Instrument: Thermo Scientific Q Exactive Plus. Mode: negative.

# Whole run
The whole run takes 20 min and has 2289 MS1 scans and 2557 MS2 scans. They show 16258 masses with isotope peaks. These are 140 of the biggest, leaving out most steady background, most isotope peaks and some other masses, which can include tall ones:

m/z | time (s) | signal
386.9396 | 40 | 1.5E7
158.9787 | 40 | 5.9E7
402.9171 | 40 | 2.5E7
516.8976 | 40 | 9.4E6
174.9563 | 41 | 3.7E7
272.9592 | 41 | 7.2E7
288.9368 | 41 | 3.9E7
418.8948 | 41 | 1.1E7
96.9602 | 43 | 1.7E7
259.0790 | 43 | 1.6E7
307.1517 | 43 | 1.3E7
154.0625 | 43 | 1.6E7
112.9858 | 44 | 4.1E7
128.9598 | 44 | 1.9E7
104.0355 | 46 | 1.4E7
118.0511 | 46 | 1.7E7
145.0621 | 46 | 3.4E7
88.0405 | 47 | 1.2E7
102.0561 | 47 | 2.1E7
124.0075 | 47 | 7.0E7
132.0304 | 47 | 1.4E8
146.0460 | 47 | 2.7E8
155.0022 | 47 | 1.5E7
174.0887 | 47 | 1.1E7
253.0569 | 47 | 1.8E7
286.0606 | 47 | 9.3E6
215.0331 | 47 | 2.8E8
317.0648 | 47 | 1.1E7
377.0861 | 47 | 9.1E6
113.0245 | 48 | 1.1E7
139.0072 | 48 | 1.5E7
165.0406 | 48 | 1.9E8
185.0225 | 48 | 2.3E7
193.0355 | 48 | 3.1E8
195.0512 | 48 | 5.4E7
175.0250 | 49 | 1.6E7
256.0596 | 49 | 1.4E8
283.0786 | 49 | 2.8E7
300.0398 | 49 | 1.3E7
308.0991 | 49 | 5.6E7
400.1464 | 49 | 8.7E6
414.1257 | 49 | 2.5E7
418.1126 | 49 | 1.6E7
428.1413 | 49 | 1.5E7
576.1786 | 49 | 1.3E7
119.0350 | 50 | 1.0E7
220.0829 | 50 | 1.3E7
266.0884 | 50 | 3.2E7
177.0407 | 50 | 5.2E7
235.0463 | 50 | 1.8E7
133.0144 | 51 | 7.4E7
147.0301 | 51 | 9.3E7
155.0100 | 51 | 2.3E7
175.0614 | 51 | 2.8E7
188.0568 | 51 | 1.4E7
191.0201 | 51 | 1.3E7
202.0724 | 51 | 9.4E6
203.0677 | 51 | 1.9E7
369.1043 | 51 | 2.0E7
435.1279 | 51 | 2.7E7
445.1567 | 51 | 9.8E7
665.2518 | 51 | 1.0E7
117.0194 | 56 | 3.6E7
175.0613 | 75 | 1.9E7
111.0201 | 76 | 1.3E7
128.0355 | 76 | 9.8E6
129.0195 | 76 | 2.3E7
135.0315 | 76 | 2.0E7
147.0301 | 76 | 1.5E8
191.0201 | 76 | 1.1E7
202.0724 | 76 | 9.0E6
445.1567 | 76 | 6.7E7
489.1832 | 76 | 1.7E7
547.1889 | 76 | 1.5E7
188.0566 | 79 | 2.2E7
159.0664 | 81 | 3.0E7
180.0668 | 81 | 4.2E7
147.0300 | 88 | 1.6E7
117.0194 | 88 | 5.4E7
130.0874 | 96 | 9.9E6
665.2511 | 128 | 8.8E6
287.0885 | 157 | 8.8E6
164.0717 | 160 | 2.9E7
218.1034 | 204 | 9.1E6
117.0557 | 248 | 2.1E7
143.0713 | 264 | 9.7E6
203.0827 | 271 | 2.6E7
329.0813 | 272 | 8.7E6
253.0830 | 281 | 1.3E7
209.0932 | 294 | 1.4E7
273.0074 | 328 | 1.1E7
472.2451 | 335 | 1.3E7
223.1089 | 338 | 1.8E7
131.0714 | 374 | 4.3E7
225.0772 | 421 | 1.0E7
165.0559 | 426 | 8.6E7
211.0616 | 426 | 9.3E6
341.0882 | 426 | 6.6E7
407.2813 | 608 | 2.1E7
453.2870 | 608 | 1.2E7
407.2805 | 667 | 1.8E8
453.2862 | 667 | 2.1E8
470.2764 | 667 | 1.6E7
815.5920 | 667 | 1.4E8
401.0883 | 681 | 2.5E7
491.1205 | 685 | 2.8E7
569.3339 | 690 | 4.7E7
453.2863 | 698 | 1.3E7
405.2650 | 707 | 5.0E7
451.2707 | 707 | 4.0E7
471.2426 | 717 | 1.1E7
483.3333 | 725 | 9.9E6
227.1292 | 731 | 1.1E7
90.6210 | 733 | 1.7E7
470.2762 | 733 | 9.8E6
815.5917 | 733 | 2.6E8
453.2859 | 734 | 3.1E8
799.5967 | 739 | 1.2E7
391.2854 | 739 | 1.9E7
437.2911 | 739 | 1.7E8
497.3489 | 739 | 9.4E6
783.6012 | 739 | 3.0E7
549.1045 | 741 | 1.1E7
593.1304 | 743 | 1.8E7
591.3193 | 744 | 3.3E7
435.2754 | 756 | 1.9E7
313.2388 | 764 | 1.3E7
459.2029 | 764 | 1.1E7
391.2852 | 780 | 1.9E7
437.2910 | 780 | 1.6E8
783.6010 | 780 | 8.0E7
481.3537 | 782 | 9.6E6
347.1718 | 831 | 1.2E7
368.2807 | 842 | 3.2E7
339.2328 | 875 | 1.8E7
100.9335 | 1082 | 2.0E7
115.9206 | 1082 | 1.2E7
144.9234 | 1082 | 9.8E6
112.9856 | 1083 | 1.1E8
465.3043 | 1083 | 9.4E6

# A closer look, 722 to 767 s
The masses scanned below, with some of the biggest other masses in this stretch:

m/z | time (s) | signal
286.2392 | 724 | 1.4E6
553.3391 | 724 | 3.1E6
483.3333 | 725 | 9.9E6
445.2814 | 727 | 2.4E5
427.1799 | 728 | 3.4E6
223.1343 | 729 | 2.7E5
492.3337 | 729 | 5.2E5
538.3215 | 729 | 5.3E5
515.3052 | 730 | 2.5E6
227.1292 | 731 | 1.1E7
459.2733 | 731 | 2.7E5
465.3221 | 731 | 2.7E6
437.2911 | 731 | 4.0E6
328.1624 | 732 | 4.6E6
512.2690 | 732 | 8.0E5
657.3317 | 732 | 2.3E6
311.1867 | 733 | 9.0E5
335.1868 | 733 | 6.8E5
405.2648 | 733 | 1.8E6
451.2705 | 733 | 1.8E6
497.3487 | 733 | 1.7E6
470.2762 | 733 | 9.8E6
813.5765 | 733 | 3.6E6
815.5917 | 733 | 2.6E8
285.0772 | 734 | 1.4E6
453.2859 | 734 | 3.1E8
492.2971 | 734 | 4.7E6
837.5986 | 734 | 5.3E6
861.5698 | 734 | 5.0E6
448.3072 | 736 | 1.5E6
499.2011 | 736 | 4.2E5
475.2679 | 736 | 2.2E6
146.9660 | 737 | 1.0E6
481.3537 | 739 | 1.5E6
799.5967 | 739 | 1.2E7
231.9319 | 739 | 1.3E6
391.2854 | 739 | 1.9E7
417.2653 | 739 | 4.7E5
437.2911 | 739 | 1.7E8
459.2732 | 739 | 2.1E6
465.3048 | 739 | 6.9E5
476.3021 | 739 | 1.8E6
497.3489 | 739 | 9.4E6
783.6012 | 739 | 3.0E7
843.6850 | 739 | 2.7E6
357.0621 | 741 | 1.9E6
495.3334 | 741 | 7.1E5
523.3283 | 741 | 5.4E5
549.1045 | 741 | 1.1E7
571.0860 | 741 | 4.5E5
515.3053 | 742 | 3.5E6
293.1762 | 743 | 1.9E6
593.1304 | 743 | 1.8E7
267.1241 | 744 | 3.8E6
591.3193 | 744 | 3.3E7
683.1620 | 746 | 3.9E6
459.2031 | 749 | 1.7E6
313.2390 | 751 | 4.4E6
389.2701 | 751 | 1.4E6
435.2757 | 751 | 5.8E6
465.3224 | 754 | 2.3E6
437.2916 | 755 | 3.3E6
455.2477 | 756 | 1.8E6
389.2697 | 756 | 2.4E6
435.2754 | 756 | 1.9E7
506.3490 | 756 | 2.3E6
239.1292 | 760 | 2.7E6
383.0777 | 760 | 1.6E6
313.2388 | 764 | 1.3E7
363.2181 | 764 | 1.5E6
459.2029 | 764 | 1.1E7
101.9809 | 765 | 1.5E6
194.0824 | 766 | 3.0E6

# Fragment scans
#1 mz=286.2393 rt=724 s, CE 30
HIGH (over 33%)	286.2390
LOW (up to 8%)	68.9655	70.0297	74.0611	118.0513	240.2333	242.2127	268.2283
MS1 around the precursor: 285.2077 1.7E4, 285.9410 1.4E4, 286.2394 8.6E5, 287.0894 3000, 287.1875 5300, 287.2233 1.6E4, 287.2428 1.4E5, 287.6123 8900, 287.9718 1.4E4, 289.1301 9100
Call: The ion is C16H32NO3-. Class: Carboxylic acids and derivatives.

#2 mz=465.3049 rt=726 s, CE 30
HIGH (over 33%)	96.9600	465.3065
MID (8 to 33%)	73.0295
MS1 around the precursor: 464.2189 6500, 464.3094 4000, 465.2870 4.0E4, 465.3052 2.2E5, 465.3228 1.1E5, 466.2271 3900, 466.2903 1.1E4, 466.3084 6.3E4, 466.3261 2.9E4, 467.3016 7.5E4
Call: [M-H]- of C27H46O4S; probably cholesterol sulfate, CC(C)CCCC(C)C1CCC2C3CC=C4CC(OS(=O)(=O)O)CCC4(C)C3CCC12C or a near isomer.
Chance of each structure for C27H46O4S [M-H]-:
cholesterol sulfate, CC(C)CCCC(C)C1CCC2C3CC=C4CC(OS(=O)(=O)O)CCC4(C)C3CCC12C, p=0.42
CC(CCC(C)(C)C)C1CCC2C3CC=C4CC(OS(=O)(=O)O)CCC4(C)C3CCC12C, p=0.04
CC(C)CCCC(C)C1CC2C3CC=C4CC(OS(=O)(=O)O)CCC4(C)C3CCC2(C)C1, p=0.03
CC(C)CCCC(C)C1CCC2C3CC=C4CCCC(OS(=O)(=O)O)C4(C)C3CCC12C, p=0.03
not listed, p=0.48

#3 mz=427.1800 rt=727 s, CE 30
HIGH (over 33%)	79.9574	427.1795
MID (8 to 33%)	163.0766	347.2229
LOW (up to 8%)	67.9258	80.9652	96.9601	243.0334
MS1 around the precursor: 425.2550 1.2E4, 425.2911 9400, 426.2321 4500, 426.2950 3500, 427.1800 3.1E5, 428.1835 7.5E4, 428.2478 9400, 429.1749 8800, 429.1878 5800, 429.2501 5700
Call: C21H31O7S-; most likely C21H32O7S as [M-H]-. No structure assigned.
Chance of each structure for C21H32O7S [M-H]-:
Cc1c(C)c2c(c(C)c1OS(=O)(=O)O)CCC(C)(CCCC(C)CCC(=O)O)O2 (in silico), p=0.19
not listed, p=0.81

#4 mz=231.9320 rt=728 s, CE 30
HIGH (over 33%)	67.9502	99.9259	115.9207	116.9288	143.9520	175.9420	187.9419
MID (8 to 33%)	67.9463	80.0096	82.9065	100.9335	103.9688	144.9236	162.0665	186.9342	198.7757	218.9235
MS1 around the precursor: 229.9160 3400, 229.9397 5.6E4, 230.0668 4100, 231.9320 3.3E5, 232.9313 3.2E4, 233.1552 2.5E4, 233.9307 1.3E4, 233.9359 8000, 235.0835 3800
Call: Reads as inorganic or metal-containing ion.

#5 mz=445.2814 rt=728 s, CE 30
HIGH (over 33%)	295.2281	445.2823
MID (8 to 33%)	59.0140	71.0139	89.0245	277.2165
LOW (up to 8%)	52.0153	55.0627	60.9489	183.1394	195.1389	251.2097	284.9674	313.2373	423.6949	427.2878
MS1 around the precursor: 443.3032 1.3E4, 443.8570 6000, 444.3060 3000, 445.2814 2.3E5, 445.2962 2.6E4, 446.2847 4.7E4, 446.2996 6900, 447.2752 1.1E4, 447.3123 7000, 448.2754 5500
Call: Ion formula probably C23H41O8-. Another ion of the same compound would help confirm this.

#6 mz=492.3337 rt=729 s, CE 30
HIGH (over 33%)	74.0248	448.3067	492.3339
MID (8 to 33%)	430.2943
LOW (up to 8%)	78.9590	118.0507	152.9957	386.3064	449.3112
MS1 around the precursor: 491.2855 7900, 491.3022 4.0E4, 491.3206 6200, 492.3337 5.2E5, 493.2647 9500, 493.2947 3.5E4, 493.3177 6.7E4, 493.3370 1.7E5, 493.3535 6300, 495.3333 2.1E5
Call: C28H46NO6-; most likely C28H47NO6 as [M-H]-. No structure assigned.
Chance of each structure for C28H47NO6 [M-H]-:
Thr-UDCA, CC(O)C(NC(=O)CCC(C)C1CCC2C3C(O)CC4CC(O)CCC4(C)C3CCC12C)C(=O)O, p=0.11
Thr-HDCA, CC(O)C(NC(=O)CCC(C)C1CCC2C3CC(O)C4CC(O)CCC4(C)C3CCC12C)C(=O)O (in silico), p=0.03
not listed, p=0.86

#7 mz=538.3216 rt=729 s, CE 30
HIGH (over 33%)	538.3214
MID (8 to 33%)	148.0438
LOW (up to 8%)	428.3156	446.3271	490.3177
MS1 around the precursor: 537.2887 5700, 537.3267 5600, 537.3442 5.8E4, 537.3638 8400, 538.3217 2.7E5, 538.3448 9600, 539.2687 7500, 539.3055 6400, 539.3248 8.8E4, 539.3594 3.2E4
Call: Level 2: Met-CA | C29H49NO6S | [M-H]- | CSCCC(NC(=O)CCC(C)C1CCC2C3C(O)CC4CC(O)CCC4(C)C3CC(O)C12C)C(=O)O Regioisomers cannot be ruled out by MS2.

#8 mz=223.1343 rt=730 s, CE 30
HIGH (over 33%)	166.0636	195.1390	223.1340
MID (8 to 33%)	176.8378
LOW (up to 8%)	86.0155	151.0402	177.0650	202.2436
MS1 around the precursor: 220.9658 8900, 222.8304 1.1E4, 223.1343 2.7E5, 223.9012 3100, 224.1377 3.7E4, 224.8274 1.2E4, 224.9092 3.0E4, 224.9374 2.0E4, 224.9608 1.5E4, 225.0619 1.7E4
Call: C13H19O3-; most likely C13H20O3 as [M-H]-. No structure assigned.

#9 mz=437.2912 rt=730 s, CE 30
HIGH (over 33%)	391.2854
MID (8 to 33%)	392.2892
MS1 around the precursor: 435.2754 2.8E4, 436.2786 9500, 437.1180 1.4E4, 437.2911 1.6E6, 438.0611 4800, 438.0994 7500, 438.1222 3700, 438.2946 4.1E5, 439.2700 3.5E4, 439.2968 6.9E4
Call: The ion is C25H41O6-.

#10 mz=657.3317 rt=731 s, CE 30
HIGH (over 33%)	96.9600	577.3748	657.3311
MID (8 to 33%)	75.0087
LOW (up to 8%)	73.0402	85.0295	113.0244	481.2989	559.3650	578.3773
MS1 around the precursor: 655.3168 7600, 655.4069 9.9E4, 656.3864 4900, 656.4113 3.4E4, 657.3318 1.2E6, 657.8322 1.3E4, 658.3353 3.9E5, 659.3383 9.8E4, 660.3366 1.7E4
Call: C33H53O11S-; most likely C33H54O11S as [M-H]-. No structure assigned.
Chance of each structure for C33H54O11S [M-H]-:
CC(C)CCCC(C)C1CCC2C3CC(OS(=O)(=O)O)C4CC(OC5OC(C(=O)O)C(O)C(O)C5O)CCC4(C)C3=CCC12C (in silico), p=0.13
CC(C)C(CCC(C)C1CCC2C3CC=C4CC(OS(=O)(=O)O)CCC4(C)C3CCC12C)OC1OC(C(=O)O)C(O)C(O)C1O, p=0.11
not listed, p=0.76

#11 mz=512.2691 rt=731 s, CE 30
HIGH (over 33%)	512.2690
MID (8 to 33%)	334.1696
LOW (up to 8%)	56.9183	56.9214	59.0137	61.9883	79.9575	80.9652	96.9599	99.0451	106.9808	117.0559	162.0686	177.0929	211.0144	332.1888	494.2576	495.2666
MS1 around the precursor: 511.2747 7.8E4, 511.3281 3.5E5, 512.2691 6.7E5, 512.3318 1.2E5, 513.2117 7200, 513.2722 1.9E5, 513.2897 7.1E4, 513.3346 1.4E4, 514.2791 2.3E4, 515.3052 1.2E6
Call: C26H42NO7S-; most likely C26H43NO7S as [M-H]-. No structure assigned.

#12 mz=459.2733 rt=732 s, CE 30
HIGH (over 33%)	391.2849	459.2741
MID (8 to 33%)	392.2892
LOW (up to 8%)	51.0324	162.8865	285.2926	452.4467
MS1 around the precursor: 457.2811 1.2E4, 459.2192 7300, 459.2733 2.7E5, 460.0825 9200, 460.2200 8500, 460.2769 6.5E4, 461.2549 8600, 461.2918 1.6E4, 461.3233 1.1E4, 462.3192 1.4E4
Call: The ion is C25H40NaO6-. Another ion of the same compound would help confirm this.

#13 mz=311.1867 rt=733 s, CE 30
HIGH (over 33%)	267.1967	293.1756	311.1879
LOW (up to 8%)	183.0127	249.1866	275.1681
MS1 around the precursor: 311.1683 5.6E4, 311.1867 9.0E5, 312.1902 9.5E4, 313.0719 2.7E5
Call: C17H27O5-; most likely C17H28O5 as [M-H]-. No structure assigned.
Chance of each structure for C17H28O5 [M-H]-:
11-(2-hydroxy-3,4-dimethyl-5-oxofuran-2-yl)undecanoic acid, CC1=C(C)C(O)(CCCCCCCCCCC(=O)O)OC1=O, p=0.35
not listed, p=0.65

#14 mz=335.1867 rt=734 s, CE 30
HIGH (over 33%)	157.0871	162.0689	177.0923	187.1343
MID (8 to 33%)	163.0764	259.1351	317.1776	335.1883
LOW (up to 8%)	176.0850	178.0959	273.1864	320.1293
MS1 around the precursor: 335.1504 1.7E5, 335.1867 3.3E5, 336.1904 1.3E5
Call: The ion is C19H27O5-.

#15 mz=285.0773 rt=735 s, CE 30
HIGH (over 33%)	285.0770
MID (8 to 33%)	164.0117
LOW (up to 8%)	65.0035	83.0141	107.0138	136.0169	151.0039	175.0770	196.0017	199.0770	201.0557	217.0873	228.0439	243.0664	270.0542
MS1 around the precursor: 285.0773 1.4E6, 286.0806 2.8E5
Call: Putatively isosakuranetin (C16H14O5, [M-H]-): c1(O)cc(O)c2c(c1)OC(c1ccc(OC)cc1)CC2=O Stereochemistry is not determined.

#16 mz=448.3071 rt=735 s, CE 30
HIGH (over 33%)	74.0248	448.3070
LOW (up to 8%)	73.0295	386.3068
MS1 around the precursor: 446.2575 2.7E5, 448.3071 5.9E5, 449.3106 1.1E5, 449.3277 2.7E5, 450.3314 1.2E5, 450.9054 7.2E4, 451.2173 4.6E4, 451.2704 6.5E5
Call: The ion is C26H42NO5-.

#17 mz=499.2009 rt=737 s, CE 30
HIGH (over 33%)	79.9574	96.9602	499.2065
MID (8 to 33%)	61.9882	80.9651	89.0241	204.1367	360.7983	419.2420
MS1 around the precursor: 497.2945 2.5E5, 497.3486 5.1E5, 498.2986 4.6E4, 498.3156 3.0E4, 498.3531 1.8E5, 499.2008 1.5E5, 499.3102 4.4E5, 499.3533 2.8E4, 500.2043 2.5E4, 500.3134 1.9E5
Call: Unassigned. The spectrum may be mixed.

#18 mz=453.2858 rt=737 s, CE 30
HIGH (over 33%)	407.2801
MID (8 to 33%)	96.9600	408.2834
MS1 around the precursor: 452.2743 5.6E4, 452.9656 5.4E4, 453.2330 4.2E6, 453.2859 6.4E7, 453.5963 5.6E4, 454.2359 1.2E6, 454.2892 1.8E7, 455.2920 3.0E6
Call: The ion is C25H41O7-. Class: Steroids and steroid derivatives.

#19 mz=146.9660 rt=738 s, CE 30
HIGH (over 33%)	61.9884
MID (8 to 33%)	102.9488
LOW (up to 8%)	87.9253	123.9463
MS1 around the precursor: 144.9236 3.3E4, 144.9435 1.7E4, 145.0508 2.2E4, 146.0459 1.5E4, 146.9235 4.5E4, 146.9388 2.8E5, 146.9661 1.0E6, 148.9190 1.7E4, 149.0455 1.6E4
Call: Reads as inorganic or metal-containing ion. A better scan would help confirm this.

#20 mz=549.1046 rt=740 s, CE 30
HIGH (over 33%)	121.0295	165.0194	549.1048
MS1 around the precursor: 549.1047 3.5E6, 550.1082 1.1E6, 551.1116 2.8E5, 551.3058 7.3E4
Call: Tentatively O=C(O)c1ccc(C(=O)OCCOC(=O)c2ccc(C(=O)OCCOC(=O)c3ccc(C(=O)O)cc3)cc2)cc1 or a related isomer (C28H22O12, [M-H]-).
Chance of each structure for C28H22O12 [M-H]-:
O=C(O)c1ccc(C(=O)OCCOC(=O)c2ccc(C(=O)OCCOC(=O)c3ccc(C(=O)O)cc3)cc2)cc1, p=0.38
not listed, p=0.62

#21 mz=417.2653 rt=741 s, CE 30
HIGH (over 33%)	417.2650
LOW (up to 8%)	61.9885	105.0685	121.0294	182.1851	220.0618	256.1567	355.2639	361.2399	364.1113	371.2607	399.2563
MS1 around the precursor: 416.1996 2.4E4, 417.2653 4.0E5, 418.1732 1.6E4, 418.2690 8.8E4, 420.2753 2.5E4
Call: The ion is C25H37O5-.

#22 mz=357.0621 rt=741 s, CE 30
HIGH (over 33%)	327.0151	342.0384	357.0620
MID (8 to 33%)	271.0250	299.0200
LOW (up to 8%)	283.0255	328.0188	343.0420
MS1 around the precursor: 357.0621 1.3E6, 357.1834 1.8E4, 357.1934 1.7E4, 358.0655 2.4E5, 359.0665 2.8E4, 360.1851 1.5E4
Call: C18H13O8-; most likely C18H14O8 as [M-H]-. No structure assigned.
Chance of each structure for C18H14O8 [M-H]-:
Dichotomitin, COc1cc(-c2coc3cc4c(c(O)c3c2=O)OCO4)cc(O)c1OC, p=0.12
not listed, p=0.88

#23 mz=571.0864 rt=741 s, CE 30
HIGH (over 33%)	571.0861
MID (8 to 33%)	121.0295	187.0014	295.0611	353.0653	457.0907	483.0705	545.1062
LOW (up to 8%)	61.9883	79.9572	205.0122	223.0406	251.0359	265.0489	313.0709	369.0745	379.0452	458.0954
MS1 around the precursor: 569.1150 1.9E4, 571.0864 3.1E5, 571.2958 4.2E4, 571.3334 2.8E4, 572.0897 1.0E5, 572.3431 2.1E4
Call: Appears at about the same time as scan 20, and together they fit one molecule, C28H22O12, as [M-H]- there and [M+Na-2H]- here. That would make the ion C28H20NaO12-.

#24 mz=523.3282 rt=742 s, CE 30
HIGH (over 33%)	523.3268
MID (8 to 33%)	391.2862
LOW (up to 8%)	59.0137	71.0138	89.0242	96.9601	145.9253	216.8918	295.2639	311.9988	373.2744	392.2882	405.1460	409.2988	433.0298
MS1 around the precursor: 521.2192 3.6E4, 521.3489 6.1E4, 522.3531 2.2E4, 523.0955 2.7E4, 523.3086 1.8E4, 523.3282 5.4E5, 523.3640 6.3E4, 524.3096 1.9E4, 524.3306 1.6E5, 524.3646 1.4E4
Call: The ion is C29H47O8-.

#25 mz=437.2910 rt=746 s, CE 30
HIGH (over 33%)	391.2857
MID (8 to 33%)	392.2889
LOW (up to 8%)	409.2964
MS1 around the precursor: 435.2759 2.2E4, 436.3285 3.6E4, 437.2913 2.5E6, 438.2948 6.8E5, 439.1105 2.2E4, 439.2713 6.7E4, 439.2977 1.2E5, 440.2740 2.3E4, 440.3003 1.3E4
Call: The ion is C25H41O6-.

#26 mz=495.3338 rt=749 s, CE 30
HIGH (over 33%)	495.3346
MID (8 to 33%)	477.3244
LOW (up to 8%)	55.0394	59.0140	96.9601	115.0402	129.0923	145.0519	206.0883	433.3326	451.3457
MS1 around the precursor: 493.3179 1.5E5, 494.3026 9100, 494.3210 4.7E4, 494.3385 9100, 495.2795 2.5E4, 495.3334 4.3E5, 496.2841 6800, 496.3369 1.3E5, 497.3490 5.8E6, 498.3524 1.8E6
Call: Ion formula probably C28H47O7-. A better scan would help confirm this.

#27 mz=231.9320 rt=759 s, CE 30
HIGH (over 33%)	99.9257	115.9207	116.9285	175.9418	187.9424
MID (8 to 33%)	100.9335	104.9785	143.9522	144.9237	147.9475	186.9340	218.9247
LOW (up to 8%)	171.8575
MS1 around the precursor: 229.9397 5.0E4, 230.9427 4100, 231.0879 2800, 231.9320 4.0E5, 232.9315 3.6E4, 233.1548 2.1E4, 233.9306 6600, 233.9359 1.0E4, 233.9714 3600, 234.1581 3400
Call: Reads as inorganic or metal-containing ion.

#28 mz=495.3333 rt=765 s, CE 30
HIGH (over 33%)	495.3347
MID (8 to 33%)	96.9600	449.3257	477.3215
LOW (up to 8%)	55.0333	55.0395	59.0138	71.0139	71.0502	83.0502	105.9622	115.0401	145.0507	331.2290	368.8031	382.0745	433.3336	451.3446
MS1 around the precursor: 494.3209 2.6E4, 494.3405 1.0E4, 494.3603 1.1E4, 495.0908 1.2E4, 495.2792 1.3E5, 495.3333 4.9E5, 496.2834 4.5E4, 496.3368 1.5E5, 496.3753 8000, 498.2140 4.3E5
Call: Neutral losses: H2O to 477.3215, CH2O2 to 449.3257. Ion formula probably C28H47O7-.

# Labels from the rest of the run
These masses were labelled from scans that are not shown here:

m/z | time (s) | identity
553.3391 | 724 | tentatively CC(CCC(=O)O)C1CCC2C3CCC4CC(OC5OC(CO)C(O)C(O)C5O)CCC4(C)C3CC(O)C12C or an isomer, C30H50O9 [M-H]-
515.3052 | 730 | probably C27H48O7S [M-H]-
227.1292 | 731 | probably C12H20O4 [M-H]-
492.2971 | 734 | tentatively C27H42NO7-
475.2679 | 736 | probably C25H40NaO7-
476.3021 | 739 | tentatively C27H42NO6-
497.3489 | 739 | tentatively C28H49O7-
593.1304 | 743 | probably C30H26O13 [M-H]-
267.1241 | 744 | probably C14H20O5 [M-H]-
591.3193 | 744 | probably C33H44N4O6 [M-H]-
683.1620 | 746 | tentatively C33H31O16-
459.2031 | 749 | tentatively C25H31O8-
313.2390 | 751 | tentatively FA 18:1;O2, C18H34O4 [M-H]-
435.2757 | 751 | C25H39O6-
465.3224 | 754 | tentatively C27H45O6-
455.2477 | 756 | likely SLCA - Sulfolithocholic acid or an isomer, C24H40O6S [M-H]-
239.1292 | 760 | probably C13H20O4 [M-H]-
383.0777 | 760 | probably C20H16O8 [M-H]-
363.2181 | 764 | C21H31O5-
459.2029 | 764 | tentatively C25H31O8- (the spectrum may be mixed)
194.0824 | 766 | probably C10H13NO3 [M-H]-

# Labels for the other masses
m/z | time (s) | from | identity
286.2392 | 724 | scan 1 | C16H32NO3-
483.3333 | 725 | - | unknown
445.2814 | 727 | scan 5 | tentatively C23H41O8-
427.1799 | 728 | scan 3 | probably C21H32O7S [M-H]-
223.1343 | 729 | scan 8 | probably C13H20O3 [M-H]-
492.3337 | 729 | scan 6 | probably C28H47NO6 [M-H]-
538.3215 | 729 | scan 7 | putatively Met-CA, C29H49NO6S [M-H]-
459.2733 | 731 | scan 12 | probably C25H40NaO6-
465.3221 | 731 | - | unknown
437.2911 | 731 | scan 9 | C25H41O6-
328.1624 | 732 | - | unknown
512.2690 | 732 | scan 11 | probably C26H43NO7S [M-H]-
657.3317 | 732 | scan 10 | probably C33H54O11S [M-H]-
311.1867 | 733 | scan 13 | probably C17H28O5 [M-H]-
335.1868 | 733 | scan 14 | C19H27O5-
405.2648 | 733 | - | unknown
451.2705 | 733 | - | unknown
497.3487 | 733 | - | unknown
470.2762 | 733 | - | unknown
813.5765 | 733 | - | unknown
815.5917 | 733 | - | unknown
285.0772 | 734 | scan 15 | putatively isosakuranetin, C16H14O5 [M-H]-
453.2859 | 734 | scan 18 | C25H41O7-
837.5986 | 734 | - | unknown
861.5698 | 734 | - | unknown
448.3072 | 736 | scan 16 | C26H42NO5-
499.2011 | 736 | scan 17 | unknown
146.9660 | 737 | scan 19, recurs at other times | probably an inorganic or metal-containing ion (perhaps background, or a peak's tail)
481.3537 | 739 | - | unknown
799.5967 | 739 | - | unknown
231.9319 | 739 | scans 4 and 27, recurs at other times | probably an inorganic or metal-containing ion (perhaps background, or a peak's tail)
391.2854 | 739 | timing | probably [M-H]- of the molecule that gives 437.2911 (C24H40O4)
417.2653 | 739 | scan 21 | C25H37O5-
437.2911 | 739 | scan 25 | C25H41O6-, which with 391.2854 and 459.2732 fits [M+HCOO]- of C24H40O4
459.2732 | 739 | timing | probably [M-H+HCOONa]- of the molecule that gives 437.2911 (C24H40O4)
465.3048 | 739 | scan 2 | likely cholesterol sulfate or an isomer, C27H46O4S [M-H]-
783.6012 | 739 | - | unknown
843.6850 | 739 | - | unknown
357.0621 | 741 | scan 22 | probably C18H14O8 [M-H]-
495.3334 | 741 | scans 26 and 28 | tentatively C28H47O7-
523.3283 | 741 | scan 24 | C29H47O8-
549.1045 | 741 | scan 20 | tentatively O=C(O)c1ccc(C(=O)OCCOC(=O)c2ccc(C(=O)OCCOC(=O)c3ccc(C(=O)O)cc3)cc2)cc1 or an isomer, C28H22O12 [M-H]-, usually a lab contaminant
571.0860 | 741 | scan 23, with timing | probably [M+Na-2H]- of the molecule that gives 549.1045 (C28H22O12), usually a lab contaminant
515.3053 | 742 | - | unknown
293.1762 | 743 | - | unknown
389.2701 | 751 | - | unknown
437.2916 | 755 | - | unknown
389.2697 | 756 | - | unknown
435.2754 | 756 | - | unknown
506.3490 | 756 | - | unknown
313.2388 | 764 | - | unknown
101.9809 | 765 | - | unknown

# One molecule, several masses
- At 739 s, 3 masses probably come from one molecule, C24H40O4: 437.2911 [M+HCOO]-, 391.2854 [M-H]- and 459.2732 [M-H+HCOONa]-.
- At 741 s, 2 masses probably come from one molecule, tentatively O=C(O)c1ccc(C(=O)OCCOC(=O)c2ccc(C(=O)OCCOC(=O)c3ccc(C(=O)O)cc3)cc2)cc1 or an isomer (C28H22O12), usually a lab contaminant: 549.1045 [M-H]- and 571.0860 [M+Na-2H]-.